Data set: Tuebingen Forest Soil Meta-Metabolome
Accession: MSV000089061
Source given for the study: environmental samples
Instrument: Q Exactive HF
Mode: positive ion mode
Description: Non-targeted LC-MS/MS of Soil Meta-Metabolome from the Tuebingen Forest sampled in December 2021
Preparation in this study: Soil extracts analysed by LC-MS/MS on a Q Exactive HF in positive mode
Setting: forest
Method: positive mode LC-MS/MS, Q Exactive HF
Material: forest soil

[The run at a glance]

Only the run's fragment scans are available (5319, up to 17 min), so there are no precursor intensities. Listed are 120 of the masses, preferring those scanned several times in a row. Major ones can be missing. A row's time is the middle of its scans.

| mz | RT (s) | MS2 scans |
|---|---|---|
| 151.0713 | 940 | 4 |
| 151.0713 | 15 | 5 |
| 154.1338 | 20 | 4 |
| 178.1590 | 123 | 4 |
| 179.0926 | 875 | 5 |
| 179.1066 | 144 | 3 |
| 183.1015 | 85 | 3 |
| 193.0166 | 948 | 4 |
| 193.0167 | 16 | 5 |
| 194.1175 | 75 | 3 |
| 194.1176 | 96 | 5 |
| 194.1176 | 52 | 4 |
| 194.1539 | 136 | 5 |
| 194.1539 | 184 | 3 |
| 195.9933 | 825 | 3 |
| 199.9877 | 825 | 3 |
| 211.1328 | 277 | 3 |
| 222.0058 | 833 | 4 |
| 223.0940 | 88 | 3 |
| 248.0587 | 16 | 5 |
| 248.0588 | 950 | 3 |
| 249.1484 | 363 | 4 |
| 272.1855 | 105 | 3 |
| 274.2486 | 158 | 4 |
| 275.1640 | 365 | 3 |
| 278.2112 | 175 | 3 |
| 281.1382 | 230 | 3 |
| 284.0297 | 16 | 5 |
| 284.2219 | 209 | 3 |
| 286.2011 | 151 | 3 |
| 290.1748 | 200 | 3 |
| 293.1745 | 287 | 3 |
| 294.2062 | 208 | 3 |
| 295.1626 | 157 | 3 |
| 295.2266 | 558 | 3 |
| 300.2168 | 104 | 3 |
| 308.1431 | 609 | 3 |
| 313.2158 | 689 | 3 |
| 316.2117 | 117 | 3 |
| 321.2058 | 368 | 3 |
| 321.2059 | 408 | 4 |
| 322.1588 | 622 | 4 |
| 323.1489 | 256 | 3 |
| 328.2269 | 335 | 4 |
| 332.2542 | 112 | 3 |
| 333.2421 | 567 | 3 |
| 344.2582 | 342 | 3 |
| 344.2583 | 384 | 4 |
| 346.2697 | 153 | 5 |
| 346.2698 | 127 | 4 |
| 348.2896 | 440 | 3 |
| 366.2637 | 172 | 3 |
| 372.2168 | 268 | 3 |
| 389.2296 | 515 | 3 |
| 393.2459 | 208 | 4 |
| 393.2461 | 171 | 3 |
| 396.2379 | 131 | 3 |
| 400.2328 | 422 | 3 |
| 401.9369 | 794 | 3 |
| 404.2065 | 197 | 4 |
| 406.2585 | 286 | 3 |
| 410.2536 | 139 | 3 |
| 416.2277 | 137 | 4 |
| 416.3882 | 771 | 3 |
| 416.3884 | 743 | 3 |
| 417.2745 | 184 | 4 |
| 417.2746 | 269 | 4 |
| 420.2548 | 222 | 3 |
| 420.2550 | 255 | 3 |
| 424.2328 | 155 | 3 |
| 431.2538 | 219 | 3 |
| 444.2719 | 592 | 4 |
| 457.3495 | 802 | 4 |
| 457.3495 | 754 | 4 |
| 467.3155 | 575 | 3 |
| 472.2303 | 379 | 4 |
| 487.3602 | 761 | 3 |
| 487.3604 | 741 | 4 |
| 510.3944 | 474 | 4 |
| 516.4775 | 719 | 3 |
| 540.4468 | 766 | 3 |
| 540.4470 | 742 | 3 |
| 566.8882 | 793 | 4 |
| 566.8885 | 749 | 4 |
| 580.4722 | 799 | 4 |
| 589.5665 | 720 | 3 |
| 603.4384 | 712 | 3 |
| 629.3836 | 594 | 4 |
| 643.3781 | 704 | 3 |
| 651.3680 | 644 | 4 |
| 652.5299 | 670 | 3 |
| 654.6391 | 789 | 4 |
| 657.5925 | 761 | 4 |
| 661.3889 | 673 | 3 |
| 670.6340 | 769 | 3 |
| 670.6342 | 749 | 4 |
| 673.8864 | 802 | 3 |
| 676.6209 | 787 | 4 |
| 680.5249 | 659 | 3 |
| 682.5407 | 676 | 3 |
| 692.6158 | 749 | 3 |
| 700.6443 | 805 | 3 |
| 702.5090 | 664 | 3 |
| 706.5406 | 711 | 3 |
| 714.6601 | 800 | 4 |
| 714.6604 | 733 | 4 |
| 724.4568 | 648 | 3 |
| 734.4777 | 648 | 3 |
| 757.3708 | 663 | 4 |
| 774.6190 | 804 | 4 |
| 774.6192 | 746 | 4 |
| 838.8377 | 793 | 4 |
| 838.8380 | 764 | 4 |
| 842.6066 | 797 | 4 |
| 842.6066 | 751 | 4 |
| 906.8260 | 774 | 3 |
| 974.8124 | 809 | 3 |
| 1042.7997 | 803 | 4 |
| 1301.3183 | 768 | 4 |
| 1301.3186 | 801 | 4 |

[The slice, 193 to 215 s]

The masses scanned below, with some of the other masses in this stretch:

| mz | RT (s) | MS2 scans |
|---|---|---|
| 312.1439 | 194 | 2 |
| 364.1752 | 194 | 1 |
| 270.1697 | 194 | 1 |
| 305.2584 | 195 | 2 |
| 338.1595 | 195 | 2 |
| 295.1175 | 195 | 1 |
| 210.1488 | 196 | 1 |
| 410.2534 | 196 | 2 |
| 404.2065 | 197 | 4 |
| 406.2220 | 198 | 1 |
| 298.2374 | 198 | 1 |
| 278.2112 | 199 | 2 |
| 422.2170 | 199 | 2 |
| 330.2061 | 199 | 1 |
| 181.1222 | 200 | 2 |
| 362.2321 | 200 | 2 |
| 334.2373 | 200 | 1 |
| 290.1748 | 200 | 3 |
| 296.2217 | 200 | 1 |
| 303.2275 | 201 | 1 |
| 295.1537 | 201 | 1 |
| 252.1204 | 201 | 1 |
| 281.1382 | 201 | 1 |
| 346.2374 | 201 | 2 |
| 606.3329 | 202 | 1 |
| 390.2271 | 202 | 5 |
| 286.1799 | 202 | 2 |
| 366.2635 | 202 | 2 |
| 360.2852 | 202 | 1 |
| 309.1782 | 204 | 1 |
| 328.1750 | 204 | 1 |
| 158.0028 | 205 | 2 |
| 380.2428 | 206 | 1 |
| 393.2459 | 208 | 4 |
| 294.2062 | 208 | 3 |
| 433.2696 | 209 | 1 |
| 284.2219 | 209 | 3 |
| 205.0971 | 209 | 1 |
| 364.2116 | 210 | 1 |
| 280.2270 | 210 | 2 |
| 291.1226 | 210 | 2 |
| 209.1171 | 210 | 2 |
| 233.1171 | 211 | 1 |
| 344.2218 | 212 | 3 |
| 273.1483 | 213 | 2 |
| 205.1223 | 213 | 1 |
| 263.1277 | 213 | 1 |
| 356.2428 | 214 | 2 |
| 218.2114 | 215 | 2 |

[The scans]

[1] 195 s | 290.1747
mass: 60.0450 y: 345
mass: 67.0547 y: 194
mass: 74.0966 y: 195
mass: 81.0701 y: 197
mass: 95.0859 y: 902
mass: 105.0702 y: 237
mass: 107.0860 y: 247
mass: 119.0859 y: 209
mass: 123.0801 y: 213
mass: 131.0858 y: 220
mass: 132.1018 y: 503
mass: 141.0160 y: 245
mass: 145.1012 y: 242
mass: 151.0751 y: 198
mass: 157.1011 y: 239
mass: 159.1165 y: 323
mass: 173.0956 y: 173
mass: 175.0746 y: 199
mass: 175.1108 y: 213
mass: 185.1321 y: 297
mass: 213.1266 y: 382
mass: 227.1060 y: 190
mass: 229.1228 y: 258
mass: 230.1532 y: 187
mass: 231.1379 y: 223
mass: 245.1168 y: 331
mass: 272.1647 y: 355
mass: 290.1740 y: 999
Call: Ion formula C17H24NO3+; adduct and structure open. (p = 0.99).
Assigned peaks: 60.0450 C2H6NO+; 67.0547 C5H7+; 74.0966 C4H12N+; 81.0701 C6H9+; 95.0859 C7H11+; 105.0702 C8H9+; 107.0860 C8H11+; 119.0859 C9H11+; 123.0801 C8H11O+; 132.1018 C6H14NO2+; 151.0751 C9H11O2+; 157.1011 C12H13+; 173.0956 C12H13O+; 175.0746 C11H11O2+; 185.1321 C14H17+; 229.1228 C15H17O2+; 231.1379 C15H19O2+; 245.1168 C15H17O3+; 272.1647 C17H22NO2+; 290.1740 C17H24NO3+ (precursor)

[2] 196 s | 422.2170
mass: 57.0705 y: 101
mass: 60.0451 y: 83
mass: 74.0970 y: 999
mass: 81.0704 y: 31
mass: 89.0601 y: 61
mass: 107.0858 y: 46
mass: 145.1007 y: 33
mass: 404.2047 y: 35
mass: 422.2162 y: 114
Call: Tentative composition C22H32NO7+. (p = 0.51).
Assigned peaks: 57.0705 C4H9+; 60.0451 C2H6NO+; 74.0970 C4H12N+; 89.0601 C4H9O2+; 107.0858 C8H11+; 422.2162 C22H32NO7+ (precursor)

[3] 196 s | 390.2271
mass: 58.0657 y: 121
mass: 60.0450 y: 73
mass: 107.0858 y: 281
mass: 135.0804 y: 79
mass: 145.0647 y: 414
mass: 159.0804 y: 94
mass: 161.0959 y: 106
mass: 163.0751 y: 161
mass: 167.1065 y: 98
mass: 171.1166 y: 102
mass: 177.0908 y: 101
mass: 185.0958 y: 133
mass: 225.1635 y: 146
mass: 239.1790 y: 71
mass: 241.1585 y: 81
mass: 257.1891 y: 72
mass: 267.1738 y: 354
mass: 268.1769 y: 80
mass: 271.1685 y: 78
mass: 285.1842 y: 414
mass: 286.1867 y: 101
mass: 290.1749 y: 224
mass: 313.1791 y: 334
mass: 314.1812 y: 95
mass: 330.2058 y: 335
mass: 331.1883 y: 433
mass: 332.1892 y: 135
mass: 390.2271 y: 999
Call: Tentative composition C22H32NO5+. (p = 0.67).
Assigned peaks: 58.0657 C3H8N+; 60.0450 C2H6NO+; 107.0858 C8H11+; 135.0804 C9H11O+; 145.0647 C10H9O+; 159.0804 C11H11O+; 161.0959 C11H13O+; 163.0751 C10H11O2+; 167.1065 C10H15O2+; 171.1166 C13H15+; 177.0908 C11H13O2+; 185.0958 C13H13O+; 225.1635 C17H21+; 239.1790 C18H23+; 241.1585 C17H21O+; 267.1738 C19H23O+; 290.1749 C17H24NO3+; 390.2271 C22H32NO5+ (precursor)

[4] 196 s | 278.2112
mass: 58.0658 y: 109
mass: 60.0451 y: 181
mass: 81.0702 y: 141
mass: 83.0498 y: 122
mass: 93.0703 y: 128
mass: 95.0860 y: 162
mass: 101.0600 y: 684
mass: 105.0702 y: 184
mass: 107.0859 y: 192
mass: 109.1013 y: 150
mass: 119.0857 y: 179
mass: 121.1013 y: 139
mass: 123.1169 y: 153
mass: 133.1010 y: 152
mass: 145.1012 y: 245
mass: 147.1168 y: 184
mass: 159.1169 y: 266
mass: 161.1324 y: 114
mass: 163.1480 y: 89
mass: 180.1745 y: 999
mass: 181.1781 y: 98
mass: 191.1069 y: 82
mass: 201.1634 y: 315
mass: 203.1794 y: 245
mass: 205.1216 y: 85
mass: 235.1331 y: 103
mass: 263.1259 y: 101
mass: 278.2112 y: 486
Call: Tentative composition C17H28NO2+. (p = 0.65).
Assigned peaks: 58.0658 C3H8N+; 60.0451 C2H6NO+; 81.0702 C6H9+; 83.0498 C5H7O+; 93.0703 C7H9+; 95.0860 C7H11+; 101.0600 C5H9O2+; 105.0702 C8H9+; 107.0859 C8H11+; 109.1013 C8H13+; 119.0857 C9H11+; 161.1324 C12H17+; 163.1480 C12H19+; 180.1745 C12H22N+; 191.1069 C12H15O2+; 201.1634 C15H21+; 203.1794 C15H23+; 278.2112 C17H28NO2+ (precursor)

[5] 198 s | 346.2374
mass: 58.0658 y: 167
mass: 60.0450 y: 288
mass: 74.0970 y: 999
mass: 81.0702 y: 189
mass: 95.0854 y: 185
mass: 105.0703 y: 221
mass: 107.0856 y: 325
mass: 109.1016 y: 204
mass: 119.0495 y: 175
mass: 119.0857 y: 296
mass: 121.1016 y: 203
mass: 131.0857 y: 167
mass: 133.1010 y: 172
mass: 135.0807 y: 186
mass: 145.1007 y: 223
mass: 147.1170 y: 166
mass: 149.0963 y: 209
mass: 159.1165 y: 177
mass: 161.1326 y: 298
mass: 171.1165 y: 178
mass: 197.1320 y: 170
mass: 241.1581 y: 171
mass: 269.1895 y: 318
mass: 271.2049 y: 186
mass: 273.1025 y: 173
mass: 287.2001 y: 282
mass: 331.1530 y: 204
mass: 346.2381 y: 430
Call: Ion formula C21H32NO3+; adduct and structure open. (p = 0.98).
Assigned peaks: 58.0658 C3H8N+; 60.0450 C2H6NO+; 74.0970 C4H12N+; 81.0702 C6H9+; 95.0854 C7H11+; 105.0703 C8H9+; 107.0856 C8H11+; 109.1016 C8H13+; 119.0495 C8H7O+; 119.0857 C9H11+; 135.0807 C9H11O+; 161.1326 C12H17+; 171.1165 C13H15+; 197.1320 C15H17+; 241.1581 C17H21O+; 269.1895 C19H25O+; 287.2001 C19H27O2+; 346.2381 C21H32NO3+ (precursor)

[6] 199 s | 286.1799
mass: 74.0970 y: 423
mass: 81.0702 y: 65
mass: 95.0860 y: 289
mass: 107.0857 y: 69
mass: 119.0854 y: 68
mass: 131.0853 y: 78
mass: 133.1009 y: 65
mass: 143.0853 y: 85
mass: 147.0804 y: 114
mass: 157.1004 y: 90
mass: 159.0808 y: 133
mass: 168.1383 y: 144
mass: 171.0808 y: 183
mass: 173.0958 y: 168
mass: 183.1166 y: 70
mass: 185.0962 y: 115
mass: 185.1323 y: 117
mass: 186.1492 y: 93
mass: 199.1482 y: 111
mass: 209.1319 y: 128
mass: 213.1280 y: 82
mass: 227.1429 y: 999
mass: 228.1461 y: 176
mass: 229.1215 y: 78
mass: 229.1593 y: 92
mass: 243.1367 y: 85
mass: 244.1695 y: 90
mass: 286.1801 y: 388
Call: Likely formula C18H23NO2 ([M+H]+, ion C18H24NO2+). (p = 0.75).
Assigned peaks: 74.0970 C4H12N+; 81.0702 C6H9+; 95.0860 C7H11+; 107.0857 C8H11+; 119.0854 C9H11+; 143.0853 C11H11+; 147.0804 C10H11O+; 159.0808 C11H11O+; 168.1383 C10H18NO+; 171.0808 C12H11O+; 173.0958 C12H13O+; 183.1166 C14H15+; 185.0962 C13H13O+; 185.1323 C14H17+; 186.1492 C10H20NO2+; 199.1482 C15H19+; 209.1319 C16H17+; 213.1280 C15H17O+; 227.1429 C16H19O+; 229.1593 C16H21O+; 244.1695 C16H22NO+; 286.1801 C18H24NO2+ (precursor)

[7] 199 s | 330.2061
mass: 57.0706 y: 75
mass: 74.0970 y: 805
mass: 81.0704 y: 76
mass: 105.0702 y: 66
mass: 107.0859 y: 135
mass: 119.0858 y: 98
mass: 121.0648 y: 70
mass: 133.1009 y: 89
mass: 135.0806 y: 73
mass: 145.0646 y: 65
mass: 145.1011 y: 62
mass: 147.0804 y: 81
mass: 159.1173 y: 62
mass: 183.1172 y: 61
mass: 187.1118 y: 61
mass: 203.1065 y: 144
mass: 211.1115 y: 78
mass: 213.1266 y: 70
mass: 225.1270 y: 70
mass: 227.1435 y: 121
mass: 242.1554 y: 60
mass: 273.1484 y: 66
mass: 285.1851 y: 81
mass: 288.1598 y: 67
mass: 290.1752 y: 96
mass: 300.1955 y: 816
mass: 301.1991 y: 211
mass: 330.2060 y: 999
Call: Tentative composition C20H28NO3+. (p = 0.84).
Assigned peaks: 57.0706 C4H9+; 74.0970 C4H12N+; 81.0704 C6H9+; 105.0702 C8H9+; 107.0859 C8H11+; 119.0858 C9H11+; 121.0648 C8H9O+; 135.0806 C9H11O+; 145.0646 C10H9O+; 147.0804 C10H11O+; 183.1172 C14H15+; 187.1118 C13H15O+; 203.1065 C13H15O2+; 211.1115 C15H15O+; 225.1270 C16H17O+; 227.1435 C16H19O+; 273.1484 C17H21O3+; 285.1851 C19H25O2+; 288.1598 C17H22NO3+; 290.1752 C17H24NO3+; 300.1955 C19H26NO2+; 330.2060 C20H28NO3+ (precursor)

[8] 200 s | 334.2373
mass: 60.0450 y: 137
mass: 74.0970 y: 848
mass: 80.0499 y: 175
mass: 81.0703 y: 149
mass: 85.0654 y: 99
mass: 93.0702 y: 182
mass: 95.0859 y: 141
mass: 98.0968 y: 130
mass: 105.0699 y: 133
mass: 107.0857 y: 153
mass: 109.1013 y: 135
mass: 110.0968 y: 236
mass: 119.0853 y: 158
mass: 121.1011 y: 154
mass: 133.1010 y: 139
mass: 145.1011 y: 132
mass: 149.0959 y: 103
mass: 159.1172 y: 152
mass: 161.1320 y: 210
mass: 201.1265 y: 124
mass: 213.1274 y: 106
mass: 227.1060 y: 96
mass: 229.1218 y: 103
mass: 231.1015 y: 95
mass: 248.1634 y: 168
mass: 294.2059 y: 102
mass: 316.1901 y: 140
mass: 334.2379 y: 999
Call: Ion formula C20H32NO3+; adduct and structure open. (p = 1.00).
Structure candidates for C20H28O3 [M+NH4]+, most likely first: CC(C)(O)c1ccc2c(c1)CCC1C(C)(C(=O)O)CCCC21C (0.12); not listed (0.88)
Assigned peaks: 60.0450 C2H6NO+; 74.0970 C4H12N+; 80.0499 C5H6N+; 81.0703 C6H9+; 85.0654 C5H9O+; 93.0702 C7H9+; 95.0859 C7H11+; 98.0968 C6H12N+; 105.0699 C8H9+; 107.0857 C8H11+; 109.1013 C8H13+; 110.0968 C7H12N+; 119.0853 C9H11+; 161.1320 C12H17+; 294.2059 C17H28NO3+; 334.2379 C20H32NO3+ (precursor)

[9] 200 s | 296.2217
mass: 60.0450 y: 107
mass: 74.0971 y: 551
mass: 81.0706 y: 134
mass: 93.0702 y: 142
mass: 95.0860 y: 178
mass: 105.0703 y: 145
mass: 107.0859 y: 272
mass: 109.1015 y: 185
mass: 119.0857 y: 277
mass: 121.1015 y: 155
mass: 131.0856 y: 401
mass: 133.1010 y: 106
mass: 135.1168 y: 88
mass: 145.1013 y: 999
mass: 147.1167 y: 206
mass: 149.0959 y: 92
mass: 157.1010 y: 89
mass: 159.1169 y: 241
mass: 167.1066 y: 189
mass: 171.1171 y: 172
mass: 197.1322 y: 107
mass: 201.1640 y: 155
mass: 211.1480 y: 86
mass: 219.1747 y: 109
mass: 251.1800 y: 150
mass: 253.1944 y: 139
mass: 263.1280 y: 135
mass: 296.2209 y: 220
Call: Ion formula C17H30NO3+; adduct and structure open. (p = 0.94).
Assigned peaks: 81.0706 C6H9+; 93.0702 C7H9+; 95.0860 C7H11+; 105.0703 C8H9+; 107.0859 C8H11+; 109.1015 C8H13+; 119.0857 C9H11+; 157.1010 C12H13+; 167.1066 C10H15O2+; 197.1322 C15H17+; 201.1640 C15H21+; 211.1480 C16H19+; 219.1747 C15H23O+; 296.2209 C17H30NO3+ (precursor)

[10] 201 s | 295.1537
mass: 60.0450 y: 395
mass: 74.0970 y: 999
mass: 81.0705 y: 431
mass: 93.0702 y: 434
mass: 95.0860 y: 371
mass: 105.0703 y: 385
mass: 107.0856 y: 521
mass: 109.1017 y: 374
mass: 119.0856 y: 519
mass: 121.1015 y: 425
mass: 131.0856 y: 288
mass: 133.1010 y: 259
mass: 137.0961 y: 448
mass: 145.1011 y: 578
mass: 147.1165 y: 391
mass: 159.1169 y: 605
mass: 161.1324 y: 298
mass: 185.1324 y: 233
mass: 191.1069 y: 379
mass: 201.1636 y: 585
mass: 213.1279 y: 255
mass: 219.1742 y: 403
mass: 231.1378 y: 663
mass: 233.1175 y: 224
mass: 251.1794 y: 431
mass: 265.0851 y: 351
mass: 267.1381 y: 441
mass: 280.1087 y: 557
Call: Tentative composition C16H23O5+. (p = 0.84).
Assigned peaks: 81.0705 C6H9+; 93.0702 C7H9+; 95.0860 C7H11+; 105.0703 C8H9+; 107.0856 C8H11+; 109.1017 C8H13+; 119.0856 C9H11+; 137.0961 C9H13O+; 161.1324 C12H17+; 185.1324 C14H17+; 191.1069 C12H15O2+; 213.1279 C15H17O+; 231.1378 C15H19O2+; 233.1175 C14H17O3+

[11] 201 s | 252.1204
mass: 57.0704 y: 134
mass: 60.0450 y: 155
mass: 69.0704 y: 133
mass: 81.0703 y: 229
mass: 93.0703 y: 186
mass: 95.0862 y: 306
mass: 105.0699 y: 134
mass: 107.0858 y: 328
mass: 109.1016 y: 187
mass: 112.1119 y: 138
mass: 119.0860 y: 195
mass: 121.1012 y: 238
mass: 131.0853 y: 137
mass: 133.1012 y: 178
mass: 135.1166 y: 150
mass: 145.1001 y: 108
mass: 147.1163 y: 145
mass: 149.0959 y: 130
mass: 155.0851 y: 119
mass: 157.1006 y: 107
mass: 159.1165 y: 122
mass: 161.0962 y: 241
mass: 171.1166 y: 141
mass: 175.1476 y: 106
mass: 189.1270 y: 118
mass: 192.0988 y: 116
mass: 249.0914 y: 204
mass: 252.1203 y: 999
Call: Ion formula C11H19NNaO4+; adduct and structure open. This ion alone may not settle the call. (p = 0.90).
Assigned peaks: 57.0704 C4H9+; 60.0450 C2H6NO+; 69.0704 C5H9+; 81.0703 C6H9+; 93.0703 C7H9+; 95.0862 C7H11+; 105.0699 C8H9+; 107.0858 C8H11+; 109.1016 C8H13+; 112.1119 C7H14N+; 119.0860 C9H11+; 161.0962 C11H13O+; 252.1203 C11H19NNaO4+ (precursor)

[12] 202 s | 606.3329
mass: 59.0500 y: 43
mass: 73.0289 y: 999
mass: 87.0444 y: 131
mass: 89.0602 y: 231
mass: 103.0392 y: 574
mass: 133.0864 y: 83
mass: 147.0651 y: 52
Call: Likely formula C25H48O15 ([M+NH4]+, ion C25H52NO15+). (p = 0.81). Likely class: Carboxylic acids and derivatives.
Structure candidates for C25H48O15 [M+NH4]+, most likely first: O=COCCOCCOCCOCCOCCOCCOCCOCCOCCOCCOCCOCC(=O)O (in silico) (0.15); COC(=O)COCCOCCOCCOCCOCCOCCOCCOCCOCCOCCOCC(=O)O (0.07); not listed (0.78)
Assigned peaks: 59.0500 C3H7O+; 73.0289 C3H5O2+; 87.0444 C4H7O2+; 89.0602 C4H9O2+; 103.0392 C4H7O3+; 147.0651 C6H11O4+

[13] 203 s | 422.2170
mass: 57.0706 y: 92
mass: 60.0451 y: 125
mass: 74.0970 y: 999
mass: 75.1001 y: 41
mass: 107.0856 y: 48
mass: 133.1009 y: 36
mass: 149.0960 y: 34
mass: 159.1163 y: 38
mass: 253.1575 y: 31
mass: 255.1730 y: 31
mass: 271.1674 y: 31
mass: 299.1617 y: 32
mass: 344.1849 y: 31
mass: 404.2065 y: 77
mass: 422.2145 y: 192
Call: Tentative composition C22H32NO7+. (p = 0.51).
Assigned peaks: 57.0706 C4H9+; 60.0451 C2H6NO+; 74.0970 C4H12N+; 107.0856 C8H11+; 404.2065 C22H30NO6+; 422.2145 C22H32NO7+ (precursor)

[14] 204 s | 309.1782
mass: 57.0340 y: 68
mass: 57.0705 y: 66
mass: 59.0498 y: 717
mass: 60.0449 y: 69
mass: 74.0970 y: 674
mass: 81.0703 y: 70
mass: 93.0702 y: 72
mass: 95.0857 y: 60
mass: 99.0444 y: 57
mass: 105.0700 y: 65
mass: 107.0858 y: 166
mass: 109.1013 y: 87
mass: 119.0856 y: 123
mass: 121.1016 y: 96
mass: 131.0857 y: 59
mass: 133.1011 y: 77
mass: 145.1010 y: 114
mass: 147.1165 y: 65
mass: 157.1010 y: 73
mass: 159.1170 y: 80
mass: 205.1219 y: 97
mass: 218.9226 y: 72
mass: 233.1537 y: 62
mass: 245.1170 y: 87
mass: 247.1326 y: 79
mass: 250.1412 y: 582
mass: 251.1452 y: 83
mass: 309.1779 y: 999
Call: Tentative composition C14H26N2NaO4+. This ion alone may not settle the call. (p = 0.60).
Assigned peaks: 57.0340 C3H5O+; 57.0705 C4H9+; 59.0498 C3H7O+; 60.0449 C2H6NO+; 74.0970 C4H12N+; 81.0703 C6H9+; 93.0702 C7H9+; 95.0857 C7H11+; 99.0444 C5H7O2+; 105.0700 C8H9+; 107.0858 C8H11+; 109.1013 C8H13+; 119.0856 C9H11+; 157.1010 C12H13+; 205.1219 C13H17O2+; 250.1412 C12H21NNaO3+; 309.1779 C14H26N2NaO4+ (precursor)

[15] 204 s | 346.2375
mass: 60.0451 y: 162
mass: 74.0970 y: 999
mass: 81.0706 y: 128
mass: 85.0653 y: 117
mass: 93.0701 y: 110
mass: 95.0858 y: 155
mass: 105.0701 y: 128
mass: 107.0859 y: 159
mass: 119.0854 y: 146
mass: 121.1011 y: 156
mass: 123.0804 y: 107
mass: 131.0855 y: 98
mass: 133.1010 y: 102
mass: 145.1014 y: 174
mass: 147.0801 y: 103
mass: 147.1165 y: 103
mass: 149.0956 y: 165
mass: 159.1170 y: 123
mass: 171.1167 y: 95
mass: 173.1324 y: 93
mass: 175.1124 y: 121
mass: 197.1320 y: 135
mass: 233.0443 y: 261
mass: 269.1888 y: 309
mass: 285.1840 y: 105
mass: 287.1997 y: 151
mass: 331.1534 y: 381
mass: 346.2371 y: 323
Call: Ion formula C21H32NO3+; adduct and structure open. (p = 0.98).
Assigned peaks: 60.0451 C2H6NO+; 74.0970 C4H12N+; 81.0706 C6H9+; 85.0653 C5H9O+; 93.0701 C7H9+; 95.0858 C7H11+; 105.0701 C8H9+; 107.0859 C8H11+; 119.0854 C9H11+; 123.0804 C8H11O+; 147.0801 C10H11O+; 171.1167 C13H15+; 175.1124 C12H15O+; 197.1320 C15H17+; 346.2371 C21H32NO3+ (precursor)

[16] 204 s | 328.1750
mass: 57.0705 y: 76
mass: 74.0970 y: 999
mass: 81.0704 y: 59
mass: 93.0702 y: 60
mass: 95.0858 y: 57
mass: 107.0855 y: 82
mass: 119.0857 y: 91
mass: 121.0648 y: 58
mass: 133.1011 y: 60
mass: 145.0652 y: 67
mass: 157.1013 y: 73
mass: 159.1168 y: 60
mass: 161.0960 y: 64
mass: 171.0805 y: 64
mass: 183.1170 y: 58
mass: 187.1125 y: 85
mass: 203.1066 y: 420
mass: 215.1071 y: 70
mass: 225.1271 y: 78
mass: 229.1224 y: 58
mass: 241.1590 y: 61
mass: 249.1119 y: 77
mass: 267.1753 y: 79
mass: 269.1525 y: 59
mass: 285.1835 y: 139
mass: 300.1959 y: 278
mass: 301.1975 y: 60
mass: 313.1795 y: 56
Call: Tentative composition C16H26NO6+. This ion alone may not settle the call. (p = 0.74).
Assigned peaks: 57.0705 C4H9+; 81.0704 C6H9+; 93.0702 C7H9+; 95.0858 C7H11+; 107.0855 C8H11+; 119.0857 C9H11+; 121.0648 C8H9O+; 145.0652 C10H9O+; 157.1013 C12H13+; 161.0960 C11H13O+; 171.0805 C12H11O+; 183.1170 C14H15+; 187.1125 C13H15O+; 203.1066 C13H15O2+; 215.1071 C14H15O2+; 229.1224 C15H17O2+; 249.1119 C14H17O4+

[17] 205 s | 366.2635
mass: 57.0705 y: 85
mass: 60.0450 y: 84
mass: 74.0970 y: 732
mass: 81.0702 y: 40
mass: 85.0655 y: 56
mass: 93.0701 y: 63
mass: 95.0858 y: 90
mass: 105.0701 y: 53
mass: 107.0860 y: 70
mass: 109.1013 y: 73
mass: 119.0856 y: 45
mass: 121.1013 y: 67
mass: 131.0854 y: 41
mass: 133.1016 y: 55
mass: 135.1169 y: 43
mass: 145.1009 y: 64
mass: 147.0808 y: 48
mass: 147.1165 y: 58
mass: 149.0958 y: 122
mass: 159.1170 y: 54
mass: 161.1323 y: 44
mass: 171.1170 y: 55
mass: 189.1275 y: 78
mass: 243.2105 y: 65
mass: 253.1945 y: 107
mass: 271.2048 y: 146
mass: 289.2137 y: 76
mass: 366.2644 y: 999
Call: Ion formula C21H36NO4+; adduct and structure open. (p = 0.99).
Assigned peaks: 57.0705 C4H9+; 81.0702 C6H9+; 85.0655 C5H9O+; 93.0701 C7H9+; 95.0858 C7H11+; 105.0701 C8H9+; 107.0860 C8H11+; 109.1013 C8H13+; 119.0856 C9H11+; 147.0808 C10H11O+; 161.1323 C12H17+; 171.1170 C13H15+; 189.1275 C13H17O+; 243.2105 C18H27+; 253.1945 C19H25+; 366.2644 C21H36NO4+ (precursor)

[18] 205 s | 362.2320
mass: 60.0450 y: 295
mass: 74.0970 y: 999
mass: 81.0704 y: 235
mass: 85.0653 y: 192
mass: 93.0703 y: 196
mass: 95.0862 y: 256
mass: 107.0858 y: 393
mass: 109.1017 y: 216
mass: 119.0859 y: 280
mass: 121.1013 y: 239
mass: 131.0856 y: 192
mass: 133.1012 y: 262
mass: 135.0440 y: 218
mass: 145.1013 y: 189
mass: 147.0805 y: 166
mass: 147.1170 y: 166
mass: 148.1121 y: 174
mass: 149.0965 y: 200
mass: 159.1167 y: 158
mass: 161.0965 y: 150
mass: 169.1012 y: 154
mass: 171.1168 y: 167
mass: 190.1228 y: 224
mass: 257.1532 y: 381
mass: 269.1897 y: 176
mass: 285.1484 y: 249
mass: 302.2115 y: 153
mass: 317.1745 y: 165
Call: Tentative composition C21H32NO4+. (p = 0.83).
Assigned peaks: 60.0450 C2H6NO+; 74.0970 C4H12N+; 81.0704 C6H9+; 85.0653 C5H9O+; 93.0703 C7H9+; 95.0862 C7H11+; 107.0858 C8H11+; 109.1017 C8H13+; 119.0859 C9H11+; 135.0440 C8H7O2+; 147.0805 C10H11O+; 148.1121 C10H14N+; 161.0965 C11H13O+; 169.1012 C13H13+; 171.1168 C13H15+; 190.1228 C12H16NO+; 257.1532 C17H21O2+; 269.1897 C19H25O+; 285.1484 C18H21O3+; 302.2115 C19H28NO2+; 317.1745 C19H25O4+

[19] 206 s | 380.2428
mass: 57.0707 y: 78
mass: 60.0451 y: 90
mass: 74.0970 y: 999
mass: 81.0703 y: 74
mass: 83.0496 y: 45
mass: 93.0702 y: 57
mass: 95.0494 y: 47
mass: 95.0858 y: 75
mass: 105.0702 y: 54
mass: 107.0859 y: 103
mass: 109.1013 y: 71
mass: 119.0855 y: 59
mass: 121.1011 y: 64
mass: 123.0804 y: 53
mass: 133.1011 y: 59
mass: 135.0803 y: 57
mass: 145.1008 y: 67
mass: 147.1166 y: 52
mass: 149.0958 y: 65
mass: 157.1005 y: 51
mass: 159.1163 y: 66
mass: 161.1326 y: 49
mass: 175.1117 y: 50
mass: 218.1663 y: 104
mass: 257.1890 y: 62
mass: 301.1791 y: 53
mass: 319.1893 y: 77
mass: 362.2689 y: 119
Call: Tentative composition C21H34NO5+. (p = 0.81).
Assigned peaks: 57.0707 C4H9+; 81.0703 C6H9+; 83.0496 C5H7O+; 93.0702 C7H9+; 95.0494 C6H7O+; 95.0858 C7H11+; 105.0702 C8H9+; 107.0859 C8H11+; 109.1013 C8H13+; 119.0855 C9H11+; 123.0804 C8H11O+; 135.0803 C9H11O+; 157.1005 C12H13+; 161.1326 C12H17+; 175.1117 C12H15O+; 218.1663 C15H22O+•

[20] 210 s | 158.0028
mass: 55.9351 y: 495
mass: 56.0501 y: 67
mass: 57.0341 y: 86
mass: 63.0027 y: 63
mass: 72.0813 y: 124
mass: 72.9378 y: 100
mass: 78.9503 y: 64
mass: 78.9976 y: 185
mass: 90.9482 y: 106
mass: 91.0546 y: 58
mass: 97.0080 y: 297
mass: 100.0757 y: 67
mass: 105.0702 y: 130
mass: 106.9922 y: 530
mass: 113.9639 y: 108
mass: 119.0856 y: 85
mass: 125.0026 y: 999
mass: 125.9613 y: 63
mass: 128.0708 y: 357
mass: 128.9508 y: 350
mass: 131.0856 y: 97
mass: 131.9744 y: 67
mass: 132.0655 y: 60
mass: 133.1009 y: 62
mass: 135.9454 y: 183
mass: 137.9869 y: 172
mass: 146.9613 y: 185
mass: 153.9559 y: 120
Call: No confident match or formula.

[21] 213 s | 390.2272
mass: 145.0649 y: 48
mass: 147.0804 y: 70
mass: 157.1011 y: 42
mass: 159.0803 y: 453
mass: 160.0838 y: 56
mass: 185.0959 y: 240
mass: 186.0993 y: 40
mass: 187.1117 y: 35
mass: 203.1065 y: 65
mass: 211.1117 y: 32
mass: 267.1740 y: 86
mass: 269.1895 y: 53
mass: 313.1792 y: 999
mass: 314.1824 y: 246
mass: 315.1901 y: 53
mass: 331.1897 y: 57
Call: Likely formula C22H28O5 ([M+NH4]+, ion C22H32NO5+).

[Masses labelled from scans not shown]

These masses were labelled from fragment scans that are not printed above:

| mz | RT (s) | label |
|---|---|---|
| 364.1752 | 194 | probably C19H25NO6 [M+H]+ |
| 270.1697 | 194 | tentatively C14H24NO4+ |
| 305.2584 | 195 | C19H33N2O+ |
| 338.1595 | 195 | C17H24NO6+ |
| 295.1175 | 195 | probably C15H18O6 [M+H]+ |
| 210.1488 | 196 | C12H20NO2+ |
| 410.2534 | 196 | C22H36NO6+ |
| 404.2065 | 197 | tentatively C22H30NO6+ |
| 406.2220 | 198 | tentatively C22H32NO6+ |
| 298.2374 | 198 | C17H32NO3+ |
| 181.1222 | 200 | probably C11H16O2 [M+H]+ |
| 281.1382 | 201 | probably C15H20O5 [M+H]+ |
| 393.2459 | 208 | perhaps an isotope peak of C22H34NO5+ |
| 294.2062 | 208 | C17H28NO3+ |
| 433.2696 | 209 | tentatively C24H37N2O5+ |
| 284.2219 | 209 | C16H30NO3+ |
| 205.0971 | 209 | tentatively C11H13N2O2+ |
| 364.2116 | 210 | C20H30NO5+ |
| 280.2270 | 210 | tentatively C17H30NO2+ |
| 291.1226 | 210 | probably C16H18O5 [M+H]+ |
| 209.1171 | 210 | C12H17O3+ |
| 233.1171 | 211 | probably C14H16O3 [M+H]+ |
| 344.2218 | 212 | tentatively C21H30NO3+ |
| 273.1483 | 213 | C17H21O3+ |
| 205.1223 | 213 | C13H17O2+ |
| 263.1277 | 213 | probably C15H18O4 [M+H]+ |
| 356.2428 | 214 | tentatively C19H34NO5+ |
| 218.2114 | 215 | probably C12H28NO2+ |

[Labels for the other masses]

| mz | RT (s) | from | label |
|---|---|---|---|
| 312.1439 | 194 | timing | probably [M+NH4]+ of the molecule that gives 295.1175 (C15H18O6) |
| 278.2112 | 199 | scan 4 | tentatively C17H28NO2+ |
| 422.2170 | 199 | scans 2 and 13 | tentatively C22H32NO7+ |
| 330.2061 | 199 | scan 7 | tentatively C20H28NO3+ |
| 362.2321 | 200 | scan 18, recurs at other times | tentatively C21H32NO4+ (perhaps background, or a peak's tail) |
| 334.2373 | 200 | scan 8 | C20H32NO3+ |
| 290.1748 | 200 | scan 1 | C17H24NO3+ |
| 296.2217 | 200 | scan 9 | C17H30NO3+ |
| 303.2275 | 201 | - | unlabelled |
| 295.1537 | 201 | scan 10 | tentatively C16H23O5+ |
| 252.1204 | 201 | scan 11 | probably C11H19NNaO4+ |
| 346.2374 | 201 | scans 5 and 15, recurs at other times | C21H32NO3+ (perhaps background, or a peak's tail) |
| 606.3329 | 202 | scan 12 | probably C25H48O15 [M+NH4]+ |
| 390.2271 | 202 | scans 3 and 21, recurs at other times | probably C22H28O5 [M+NH4]+ (perhaps background, or a peak's tail) |
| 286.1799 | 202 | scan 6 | probably C18H23NO2 [M+H]+ |
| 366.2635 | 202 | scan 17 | C21H36NO4+ |
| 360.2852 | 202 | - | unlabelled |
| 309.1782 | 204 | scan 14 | tentatively C14H26N2NaO4+ |
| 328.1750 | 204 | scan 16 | tentatively C16H26NO6+ |
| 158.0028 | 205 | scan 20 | unlabelled |
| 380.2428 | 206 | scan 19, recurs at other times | tentatively C21H34NO5+ (perhaps background, or a peak's tail) |

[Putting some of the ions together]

- At 195 s, 2 masses probably come from one molecule, C15H18O6: 295.1175 [M+H]+ and 312.1439 [M+NH4]+.